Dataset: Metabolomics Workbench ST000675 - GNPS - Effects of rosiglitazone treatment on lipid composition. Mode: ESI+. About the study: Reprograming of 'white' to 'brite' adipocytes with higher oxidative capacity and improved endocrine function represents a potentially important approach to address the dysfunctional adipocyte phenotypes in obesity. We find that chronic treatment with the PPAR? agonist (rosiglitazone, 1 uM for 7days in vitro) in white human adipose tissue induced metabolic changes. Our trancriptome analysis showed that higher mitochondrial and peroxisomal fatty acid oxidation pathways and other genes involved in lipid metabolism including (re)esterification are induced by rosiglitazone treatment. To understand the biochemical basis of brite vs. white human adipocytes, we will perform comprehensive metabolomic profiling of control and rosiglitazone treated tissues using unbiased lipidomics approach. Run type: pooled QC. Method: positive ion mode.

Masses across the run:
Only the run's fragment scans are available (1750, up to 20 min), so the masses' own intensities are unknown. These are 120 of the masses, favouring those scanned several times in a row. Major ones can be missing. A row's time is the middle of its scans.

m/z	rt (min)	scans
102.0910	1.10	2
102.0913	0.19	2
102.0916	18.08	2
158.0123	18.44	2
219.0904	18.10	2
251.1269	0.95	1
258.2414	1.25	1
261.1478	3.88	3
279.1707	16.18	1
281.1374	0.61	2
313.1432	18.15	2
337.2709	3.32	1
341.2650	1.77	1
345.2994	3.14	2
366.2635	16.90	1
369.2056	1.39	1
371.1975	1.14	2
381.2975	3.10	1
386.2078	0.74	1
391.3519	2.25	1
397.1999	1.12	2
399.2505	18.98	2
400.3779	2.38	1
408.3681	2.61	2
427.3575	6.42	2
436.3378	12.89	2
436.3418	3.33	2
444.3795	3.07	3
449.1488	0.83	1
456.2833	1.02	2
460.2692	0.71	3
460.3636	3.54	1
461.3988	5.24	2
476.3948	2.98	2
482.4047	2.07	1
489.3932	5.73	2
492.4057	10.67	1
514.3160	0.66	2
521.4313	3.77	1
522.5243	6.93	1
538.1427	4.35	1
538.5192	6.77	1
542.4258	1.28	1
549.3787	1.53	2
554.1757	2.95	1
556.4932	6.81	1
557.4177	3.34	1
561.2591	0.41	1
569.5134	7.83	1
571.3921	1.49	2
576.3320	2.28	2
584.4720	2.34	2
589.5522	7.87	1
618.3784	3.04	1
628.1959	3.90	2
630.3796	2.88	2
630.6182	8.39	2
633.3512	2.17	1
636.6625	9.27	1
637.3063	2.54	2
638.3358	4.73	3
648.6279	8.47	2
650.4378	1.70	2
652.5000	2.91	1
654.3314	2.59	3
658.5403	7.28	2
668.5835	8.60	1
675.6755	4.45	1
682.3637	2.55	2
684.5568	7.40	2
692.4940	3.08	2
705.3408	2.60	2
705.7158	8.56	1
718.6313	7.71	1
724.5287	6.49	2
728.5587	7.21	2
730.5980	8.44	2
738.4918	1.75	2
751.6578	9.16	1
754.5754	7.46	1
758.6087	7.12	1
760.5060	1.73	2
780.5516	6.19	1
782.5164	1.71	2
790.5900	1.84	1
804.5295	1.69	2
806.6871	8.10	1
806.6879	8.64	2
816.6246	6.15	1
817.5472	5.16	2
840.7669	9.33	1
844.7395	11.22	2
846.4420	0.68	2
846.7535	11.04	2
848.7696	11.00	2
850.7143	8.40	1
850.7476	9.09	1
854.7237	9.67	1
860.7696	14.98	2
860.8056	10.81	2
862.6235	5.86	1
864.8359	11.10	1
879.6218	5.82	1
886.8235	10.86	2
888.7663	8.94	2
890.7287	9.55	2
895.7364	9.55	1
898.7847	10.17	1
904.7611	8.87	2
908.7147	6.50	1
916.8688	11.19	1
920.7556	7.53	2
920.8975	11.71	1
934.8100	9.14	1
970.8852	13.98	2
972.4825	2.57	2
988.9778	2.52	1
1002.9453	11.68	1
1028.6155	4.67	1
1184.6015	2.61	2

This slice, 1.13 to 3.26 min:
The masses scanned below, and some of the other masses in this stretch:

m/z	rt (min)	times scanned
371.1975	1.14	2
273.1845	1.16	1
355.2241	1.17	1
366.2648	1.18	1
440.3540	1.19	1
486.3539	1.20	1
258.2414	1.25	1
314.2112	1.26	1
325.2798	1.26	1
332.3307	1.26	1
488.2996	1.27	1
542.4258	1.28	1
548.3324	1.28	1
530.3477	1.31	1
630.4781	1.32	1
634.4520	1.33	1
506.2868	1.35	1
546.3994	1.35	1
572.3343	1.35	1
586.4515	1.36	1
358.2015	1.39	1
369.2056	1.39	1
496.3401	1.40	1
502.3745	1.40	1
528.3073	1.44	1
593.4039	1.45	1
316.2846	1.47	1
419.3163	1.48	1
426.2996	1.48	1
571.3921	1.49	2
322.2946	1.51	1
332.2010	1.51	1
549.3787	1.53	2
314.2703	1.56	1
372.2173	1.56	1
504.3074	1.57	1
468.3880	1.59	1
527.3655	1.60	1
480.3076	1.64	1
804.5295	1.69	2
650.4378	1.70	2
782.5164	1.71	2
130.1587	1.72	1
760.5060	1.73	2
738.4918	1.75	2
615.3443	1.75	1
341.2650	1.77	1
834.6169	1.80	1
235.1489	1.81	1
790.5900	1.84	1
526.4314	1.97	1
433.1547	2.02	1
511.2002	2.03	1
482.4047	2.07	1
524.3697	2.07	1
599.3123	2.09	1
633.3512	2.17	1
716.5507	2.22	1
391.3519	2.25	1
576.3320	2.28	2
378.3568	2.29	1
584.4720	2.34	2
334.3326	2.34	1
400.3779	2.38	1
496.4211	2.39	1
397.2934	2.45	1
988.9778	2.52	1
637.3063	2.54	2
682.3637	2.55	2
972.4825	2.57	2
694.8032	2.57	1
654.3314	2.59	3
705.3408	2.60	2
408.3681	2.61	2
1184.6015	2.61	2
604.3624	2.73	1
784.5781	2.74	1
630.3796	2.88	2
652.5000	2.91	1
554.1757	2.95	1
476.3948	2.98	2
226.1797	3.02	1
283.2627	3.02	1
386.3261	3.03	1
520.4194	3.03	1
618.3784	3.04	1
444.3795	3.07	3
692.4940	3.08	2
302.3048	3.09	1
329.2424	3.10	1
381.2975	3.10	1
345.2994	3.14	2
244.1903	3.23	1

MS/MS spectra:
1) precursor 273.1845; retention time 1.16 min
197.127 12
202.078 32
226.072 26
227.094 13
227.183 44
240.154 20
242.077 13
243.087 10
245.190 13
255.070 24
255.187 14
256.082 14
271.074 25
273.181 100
Tentative composition C18H25O2+. This scan alone may not settle the call.

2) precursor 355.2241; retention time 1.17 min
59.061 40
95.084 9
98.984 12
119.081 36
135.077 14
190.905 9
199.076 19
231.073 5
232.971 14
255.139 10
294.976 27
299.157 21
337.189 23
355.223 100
Fragments with one fitting formula: 119.081 C4H11N2O2+, 59.061 C2H7N2+.

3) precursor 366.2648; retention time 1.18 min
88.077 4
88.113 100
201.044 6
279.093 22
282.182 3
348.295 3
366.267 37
Tentative composition C21H36NO4+.
Peak formulas, by exact mass: m/z 88.113 C5H14N+ | m/z 366.267 precursor
Possible structures for C21H35NO4 [M+H]+ (probability): CCCCCCCCCCCCNC(Cc1ccc(O)c(O)c1)C(=O)O (7%) | not listed (93%)

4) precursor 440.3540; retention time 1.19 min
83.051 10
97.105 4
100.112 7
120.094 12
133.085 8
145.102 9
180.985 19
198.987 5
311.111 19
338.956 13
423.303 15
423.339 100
Fragments with one fitting formula: 145.102 C11H13+, 100.112 C6H14N+.

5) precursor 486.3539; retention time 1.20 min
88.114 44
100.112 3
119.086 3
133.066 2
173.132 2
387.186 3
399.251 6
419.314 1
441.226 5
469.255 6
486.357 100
Fragments with one fitting formula: 119.086 C9H11+, 100.112 C6H14N+.

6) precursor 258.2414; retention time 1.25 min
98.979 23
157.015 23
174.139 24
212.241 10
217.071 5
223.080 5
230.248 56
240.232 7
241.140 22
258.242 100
Mass differences fit H2O to 240.232, CO to 230.248.

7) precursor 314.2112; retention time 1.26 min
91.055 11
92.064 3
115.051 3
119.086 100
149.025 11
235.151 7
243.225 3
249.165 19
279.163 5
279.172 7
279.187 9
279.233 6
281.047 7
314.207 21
Tentative composition C20H28NO2+. Another ion of the same compound would help confirm this.
Peak formulas, by exact mass: m/z 91.055 C7H7+ | m/z 119.086 C9H11+ loss of C11H17NO2 | m/z 249.165 C19H21+

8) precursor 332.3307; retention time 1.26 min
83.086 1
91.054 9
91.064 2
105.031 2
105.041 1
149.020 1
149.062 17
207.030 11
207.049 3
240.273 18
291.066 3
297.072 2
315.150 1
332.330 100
Tentative composition C23H42N+. This scan alone may not settle the call.

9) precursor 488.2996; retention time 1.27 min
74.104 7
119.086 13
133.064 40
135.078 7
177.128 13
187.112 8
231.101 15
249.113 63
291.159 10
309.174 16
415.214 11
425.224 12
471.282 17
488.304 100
Tentative composition C28H42NO6+.
Peak formulas, by exact mass: m/z 119.086 C9H11+ | m/z 177.128 C12H17O+ | m/z 187.112 C13H15O+ | m/z 231.101 C14H15O3+ | m/z 249.113 C14H17O4+ | m/z 291.159 C17H23O4+ loss of C11H19NO2 | m/z 309.174 C20H23NO2+• | m/z 415.214 C24H31O6+ loss of C4H11N | m/z 488.304 precursor

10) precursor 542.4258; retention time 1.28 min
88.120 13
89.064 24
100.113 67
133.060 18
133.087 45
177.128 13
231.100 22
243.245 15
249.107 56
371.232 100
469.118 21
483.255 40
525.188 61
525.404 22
Tentative composition C27H60NO9+. The call may need more than this one scan.

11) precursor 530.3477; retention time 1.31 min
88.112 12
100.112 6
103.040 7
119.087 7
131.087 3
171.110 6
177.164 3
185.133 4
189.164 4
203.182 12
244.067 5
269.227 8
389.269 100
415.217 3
Fragments with one fitting formula: 103.040 C4H7O3+, 100.112 C6H14N+, 88.112 C5H14N+.

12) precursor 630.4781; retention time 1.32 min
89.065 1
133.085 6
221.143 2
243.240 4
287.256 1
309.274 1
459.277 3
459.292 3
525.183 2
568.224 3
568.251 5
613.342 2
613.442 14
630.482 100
Tentative composition C31H68NO11+. The call may need more than this one scan.

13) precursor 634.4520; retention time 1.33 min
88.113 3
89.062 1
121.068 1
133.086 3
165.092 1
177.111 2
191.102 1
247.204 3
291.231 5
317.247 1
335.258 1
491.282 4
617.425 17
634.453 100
Tentatively Nonoxynol-9, CCCCCCCCCc1ccc(OCCOCCOCCOCCOCCOCCOCCOCCOCCO)cc1 (C33H60O10, [M+NH4]+). Class: Phenol ethers.
Peak formulas, by exact mass: m/z 133.086 C6H13O3+ | m/z 165.092 C10H13O2+ | m/z 291.231 C19H31O2+ | m/z 317.247 C21H33O2+ | m/z 335.258 C21H35O3+ | m/z 617.425 C33H61O10+ loss of NH3 | m/z 634.453 precursor
Possible structures for C33H60O10 [M+NH4]+ (probability): Nonoxynol-9, CCCCCCCCCc1ccc(OCCOCCOCCOCCOCCOCCOCCOCCOCCO)cc1 (65%) | CCC(C)CCC(CC)c1ccc(OCCOCCOCCOCCOCCOCCOCCOCCOCCO)cc1 (7%) | CCC(C)CC(C)(CC)c1ccc(OCCOCCOCCOCCOCCOCCOCCOCCOCCO)cc1 (6%) | CCCCCCC(C)(C)c1ccc(OCCOCCOCCOCCOCCOCCOCCOCCOCCO)cc1 (4%) | not listed (18%)

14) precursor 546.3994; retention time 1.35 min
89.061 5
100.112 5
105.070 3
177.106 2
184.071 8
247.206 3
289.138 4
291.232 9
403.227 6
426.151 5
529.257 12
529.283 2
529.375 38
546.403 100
Tentative composition C29H56NO8+. The call may need more than this one scan.
Peak formulas, by exact mass: m/z 105.070 C8H9+ | m/z 247.206 C17H27O+ | m/z 291.232 C19H31O2+ | m/z 529.375 C29H53O8+ loss of NH3 | m/z 546.403 precursor
Possible structures for C29H52O8 [M+NH4]+ (probability): CCCCCCCCCc1ccc(OCCOCCOCCOCCOCCOCCOCCO)cc1 (22%) | CCCCCCC(C)(C)c1ccc(OCCOCCOCCOCCOCCOCCOCCO)cc1 (17%) | not listed (61%)

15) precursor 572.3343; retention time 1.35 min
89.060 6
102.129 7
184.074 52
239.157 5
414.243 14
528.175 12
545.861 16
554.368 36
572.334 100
Tentative composition C29H51NO8P+.
Peak formulas, by exact mass: m/z 102.129 C6H16N+ | m/z 184.074 C5H15NO4P+ | m/z 414.243 C21H37NO5P+ loss of C8H14O3 | m/z 572.334 precursor

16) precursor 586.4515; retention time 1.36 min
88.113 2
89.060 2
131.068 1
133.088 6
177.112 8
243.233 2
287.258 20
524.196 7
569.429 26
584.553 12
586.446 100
Fragments with one fitting formula: 89.060 C4H9O2+, 88.113 C5H14N+.

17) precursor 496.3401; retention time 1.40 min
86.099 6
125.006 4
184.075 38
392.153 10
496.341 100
Composition C24H51NO7P+; not identified further.

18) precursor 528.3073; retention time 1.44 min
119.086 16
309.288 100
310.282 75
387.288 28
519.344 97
Mass differences fit C2H8NO4P to 387.288. Fragments with one fitting formula: 119.086 C9H11+.

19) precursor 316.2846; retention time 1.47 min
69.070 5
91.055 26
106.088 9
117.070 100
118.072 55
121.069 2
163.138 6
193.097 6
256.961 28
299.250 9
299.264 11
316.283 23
Composition C18H38NO3+; not identified further.
Peak formulas, by exact mass: m/z 69.070 C5H9+ | m/z 91.055 C7H7+ | m/z 117.070 C9H9+ | m/z 316.283 precursor

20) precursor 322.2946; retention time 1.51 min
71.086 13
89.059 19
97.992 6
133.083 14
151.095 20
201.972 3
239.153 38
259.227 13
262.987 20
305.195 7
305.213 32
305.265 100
Tentative composition C17H40NO4+. The call may need more than this one scan.

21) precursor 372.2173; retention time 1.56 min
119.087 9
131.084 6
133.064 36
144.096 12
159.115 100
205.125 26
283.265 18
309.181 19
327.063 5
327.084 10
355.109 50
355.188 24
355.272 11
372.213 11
Fragments with one fitting formula: 119.087 C9H11+.

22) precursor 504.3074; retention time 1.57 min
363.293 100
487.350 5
Tentative composition C25H47NO7P+. This scan alone may not settle the call.

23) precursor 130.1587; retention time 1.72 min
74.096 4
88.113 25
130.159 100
Composition C8H20N+; not identified further. Class: Organonitrogen compounds.
Peak formulas, by exact mass: m/z 74.096 C4H12N+ loss of C4H8 | m/z 88.113 C5H14N+ loss of C3H6 | m/z 130.159 precursor

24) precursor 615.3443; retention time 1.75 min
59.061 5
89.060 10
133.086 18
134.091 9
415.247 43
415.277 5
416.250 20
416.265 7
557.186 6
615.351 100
Fragments with one fitting formula: 133.086 C6H13O3+, 89.060 C4H9O2+, 59.061 C2H7N2+. Commonly read as 133.086 (polyethylene glycol unit), 89.060 (polyethylene glycol unit), though other structures fit.

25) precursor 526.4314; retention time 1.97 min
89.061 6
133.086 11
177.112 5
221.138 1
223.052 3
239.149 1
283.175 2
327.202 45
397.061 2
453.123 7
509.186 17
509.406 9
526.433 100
Likely formula C27H56O8 ([M+NH4]+, ion C27H60NO8+).
Peak formulas, by exact mass: m/z 283.175 C12H27O7+ | m/z 327.202 C14H31O8+ loss of C13H29N | m/z 509.406 C27H57O8+ loss of NH3 | m/z 526.433 precursor

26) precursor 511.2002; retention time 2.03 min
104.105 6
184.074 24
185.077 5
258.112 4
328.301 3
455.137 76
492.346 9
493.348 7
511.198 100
Best formula C27H23FN8O2 as [M+H]+; not identified further.
Peak formulas, by exact mass: m/z 455.137 C23H16FN8O2+ loss of C4H8 | m/z 511.198 precursor

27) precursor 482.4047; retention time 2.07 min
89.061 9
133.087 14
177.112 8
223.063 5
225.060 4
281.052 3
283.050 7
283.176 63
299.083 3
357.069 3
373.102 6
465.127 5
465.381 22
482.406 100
Likely formula C25H52O7 ([M+NH4]+, ion C25H56NO7+). Class: Organooxygen compounds.
Peak formulas, by exact mass: m/z 283.176 C12H27O7+ loss of C13H29N | m/z 465.381 C25H53O7+ loss of NH3 | m/z 482.406 precursor
Possible structures for C25H52O7 [M+NH4]+ (probability): CCCCCCCCCCCCCOCCOCCOCCOCCOCCOCCO (22%) | CCCCCCCCCCCC(C)OCCOCCOCCOCCOCCOCCO (in silico) (10%) | not listed (68%)

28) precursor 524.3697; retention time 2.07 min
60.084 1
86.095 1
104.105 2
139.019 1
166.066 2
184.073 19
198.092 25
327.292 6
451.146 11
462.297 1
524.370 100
Composition C26H55NO7P+; not identified further.
Peak formulas, by exact mass: m/z 166.066 C12H8N+ | m/z 184.073 C5H15NO4P+ | m/z 198.092 C13H12NO+ | m/z 327.292 C23H37N+• | m/z 524.370 precursor

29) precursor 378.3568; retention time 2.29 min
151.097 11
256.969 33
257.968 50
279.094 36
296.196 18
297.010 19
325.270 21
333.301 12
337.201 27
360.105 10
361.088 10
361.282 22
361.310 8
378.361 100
Mass differences fit C2H7N to 333.301.

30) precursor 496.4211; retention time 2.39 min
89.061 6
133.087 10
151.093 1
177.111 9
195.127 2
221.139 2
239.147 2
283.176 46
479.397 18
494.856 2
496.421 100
Likely formula C26H54O7 ([M+NH4]+, ion C26H58NO7+).
Peak formulas, by exact mass: m/z 283.176 C12H27O7+ | m/z 479.397 C26H55O7+ loss of NH3 | m/z 496.421 precursor

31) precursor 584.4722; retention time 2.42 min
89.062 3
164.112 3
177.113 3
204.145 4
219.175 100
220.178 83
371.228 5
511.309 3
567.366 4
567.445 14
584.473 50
Likely formula C30H62O9 ([M+NH4]+, ion C30H66NO9+). This scan alone may not settle the call.
Peak formulas, by exact mass: m/z 219.175 C15H23O+ | m/z 371.228 C16H35O9+ | m/z 567.445 C30H63O9+ loss of NH3 | m/z 584.473 precursor
Possible structures for C30H62O9 [M+NH4]+ (probability): CCCCCCCCCCCCCCOCCOCCOCCOCCOCCOCCOCCOCCO (27%) | CCCCCCCCCCCCC(C)OCCOCCOCCOCCOCCOCCOCCOCCO (in silico) (3%) | not listed (70%)

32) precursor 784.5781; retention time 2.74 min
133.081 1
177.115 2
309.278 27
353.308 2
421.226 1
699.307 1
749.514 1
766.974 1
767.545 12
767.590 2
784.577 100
Likely formula C40H78O13 ([M+NH4]+, ion C40H82NO13+).
Peak formulas, by exact mass: m/z 309.278 C20H37O2+ | m/z 784.577 precursor
Possible structures for C40H78O13 [M+NH4]+ (probability): CCCCCCCCC=CCCCCCCCC(=O)OCCOCCOCCOCCOCCOCCOCCOCCOCCOCCOCCO (in silico) (18%) | not listed (82%)

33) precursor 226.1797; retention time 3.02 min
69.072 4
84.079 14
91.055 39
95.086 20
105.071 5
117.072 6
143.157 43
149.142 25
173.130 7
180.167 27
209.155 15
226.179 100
Tentative composition C13H24NO2+.

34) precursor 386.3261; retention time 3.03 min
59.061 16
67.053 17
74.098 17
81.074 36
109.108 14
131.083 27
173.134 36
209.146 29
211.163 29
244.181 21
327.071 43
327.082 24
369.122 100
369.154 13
Fragments with one fitting formula: 59.061 C2H7N2+.

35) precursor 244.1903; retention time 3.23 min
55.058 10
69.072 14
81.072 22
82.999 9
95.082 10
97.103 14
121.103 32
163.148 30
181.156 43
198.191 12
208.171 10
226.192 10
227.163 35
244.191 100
Tentative composition C13H26NO3+. The call may need more than this one scan.

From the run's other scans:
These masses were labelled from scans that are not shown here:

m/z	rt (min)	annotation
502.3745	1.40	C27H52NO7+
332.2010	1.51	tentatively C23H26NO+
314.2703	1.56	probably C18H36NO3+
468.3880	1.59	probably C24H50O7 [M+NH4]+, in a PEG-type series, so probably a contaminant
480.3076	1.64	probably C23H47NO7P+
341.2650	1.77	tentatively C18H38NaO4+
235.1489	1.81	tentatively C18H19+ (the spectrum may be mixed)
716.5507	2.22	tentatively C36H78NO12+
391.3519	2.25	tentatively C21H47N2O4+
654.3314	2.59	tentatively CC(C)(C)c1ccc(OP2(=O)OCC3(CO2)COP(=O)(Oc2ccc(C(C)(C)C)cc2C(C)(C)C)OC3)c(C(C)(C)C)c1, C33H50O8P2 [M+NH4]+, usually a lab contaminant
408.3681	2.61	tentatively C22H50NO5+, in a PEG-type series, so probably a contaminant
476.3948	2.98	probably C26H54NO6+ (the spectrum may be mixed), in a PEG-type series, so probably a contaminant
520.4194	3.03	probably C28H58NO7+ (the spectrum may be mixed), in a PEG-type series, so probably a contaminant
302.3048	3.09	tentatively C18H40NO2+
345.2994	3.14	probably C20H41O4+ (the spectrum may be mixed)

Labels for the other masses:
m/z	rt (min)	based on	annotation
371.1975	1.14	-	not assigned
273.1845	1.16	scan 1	tentatively C18H25O2+
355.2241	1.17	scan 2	not assigned
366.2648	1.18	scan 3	tentatively C21H36NO4+
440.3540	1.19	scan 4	not assigned
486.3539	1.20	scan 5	not assigned
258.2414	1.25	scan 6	not assigned
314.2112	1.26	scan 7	tentatively C20H28NO2+
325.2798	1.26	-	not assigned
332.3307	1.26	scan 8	tentatively C23H42N+
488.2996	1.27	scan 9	tentatively C28H42NO6+
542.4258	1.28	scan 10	tentatively C27H60NO9+, in a PEG-type series, so probably a contaminant
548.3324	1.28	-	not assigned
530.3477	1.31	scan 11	not assigned
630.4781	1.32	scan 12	tentatively C31H68NO11+, in a PEG-type series, so probably a contaminant
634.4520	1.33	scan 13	tentatively Nonoxynol-9, C33H60O10 [M+NH4]+, usually a lab contaminant
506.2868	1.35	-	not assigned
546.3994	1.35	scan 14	tentatively C29H56NO8+
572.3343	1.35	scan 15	tentatively C29H51NO8P+
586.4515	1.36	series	probably an ethoxylated polymer, in a series with steps of C2H4O
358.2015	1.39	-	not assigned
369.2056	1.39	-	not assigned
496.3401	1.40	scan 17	probably C24H51NO7P+
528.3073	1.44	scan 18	not assigned
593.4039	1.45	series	probably an ethoxylated polymer, in a series with steps of C2H4O
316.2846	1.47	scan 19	C18H38NO3+
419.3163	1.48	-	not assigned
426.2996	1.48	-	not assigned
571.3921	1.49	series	probably an ethoxylated polymer, in a series with steps of C2H4O
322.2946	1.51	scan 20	tentatively C17H40NO4+
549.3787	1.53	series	probably an ethoxylated polymer, in a series with steps of C2H4O
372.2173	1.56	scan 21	not assigned
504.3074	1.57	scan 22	tentatively C25H47NO7P+
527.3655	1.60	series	probably an ethoxylated polymer, in a series with steps of C2H4O
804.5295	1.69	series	probably an ethoxylated polymer, in a series with steps of C2H4O
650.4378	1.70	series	probably an ethoxylated polymer, in a series with steps of C2H4O
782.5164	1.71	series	probably an ethoxylated polymer, in a series with steps of C2H4O
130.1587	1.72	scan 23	C8H20N+
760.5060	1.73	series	probably an ethoxylated polymer, in a series with steps of C2H4O
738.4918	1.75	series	probably an ethoxylated polymer, in a series with steps of C2H4O
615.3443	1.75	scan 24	not assigned
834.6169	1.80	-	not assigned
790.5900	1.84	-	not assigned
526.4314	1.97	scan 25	probably C27H56O8 [M+NH4]+
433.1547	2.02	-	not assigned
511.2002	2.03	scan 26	probably C27H23FN8O2 [M+H]+
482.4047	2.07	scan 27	probably C25H52O7 [M+NH4]+
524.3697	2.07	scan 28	C26H55NO7P+
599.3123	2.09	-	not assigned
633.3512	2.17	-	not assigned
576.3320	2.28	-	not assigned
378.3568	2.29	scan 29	not assigned
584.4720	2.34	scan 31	probably C30H62O9 [M+NH4]+, in a PEG-type series, so probably a contaminant
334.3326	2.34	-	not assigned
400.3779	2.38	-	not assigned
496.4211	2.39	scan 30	probably C26H54O7 [M+NH4]+, in a PEG-type series, so probably a contaminant
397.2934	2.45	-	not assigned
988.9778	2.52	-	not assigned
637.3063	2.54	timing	probably [M+H]+ of the molecule that gives 654.3314 (C33H50O8P2), usually a lab contaminant
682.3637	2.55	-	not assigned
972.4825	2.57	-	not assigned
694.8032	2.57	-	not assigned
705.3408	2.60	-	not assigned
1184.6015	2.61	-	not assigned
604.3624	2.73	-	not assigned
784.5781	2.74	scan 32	probably C40H78O13 [M+NH4]+
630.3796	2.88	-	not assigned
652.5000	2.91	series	probably an ethoxylated polymer, in a series with steps of C2H4O
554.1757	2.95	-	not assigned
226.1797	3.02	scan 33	tentatively C13H24NO2+
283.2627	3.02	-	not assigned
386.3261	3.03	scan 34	not assigned
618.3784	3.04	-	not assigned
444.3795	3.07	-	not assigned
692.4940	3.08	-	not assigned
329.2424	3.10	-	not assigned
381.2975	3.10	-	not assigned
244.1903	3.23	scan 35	tentatively C13H26NO3+

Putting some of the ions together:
- At 2.59 min, 2 masses probably come from one molecule, tentatively CC(C)(C)c1ccc(OP2(=O)OCC3(CO2)COP(=O)(Oc2ccc(C(C)(C)C)cc2C(C)(C)C)OC3)c(C(C)(C)C)c1 (C33H50O8P2), usually a lab contaminant: 654.3314 [M+NH4]+ and 637.3063 [M+H]+.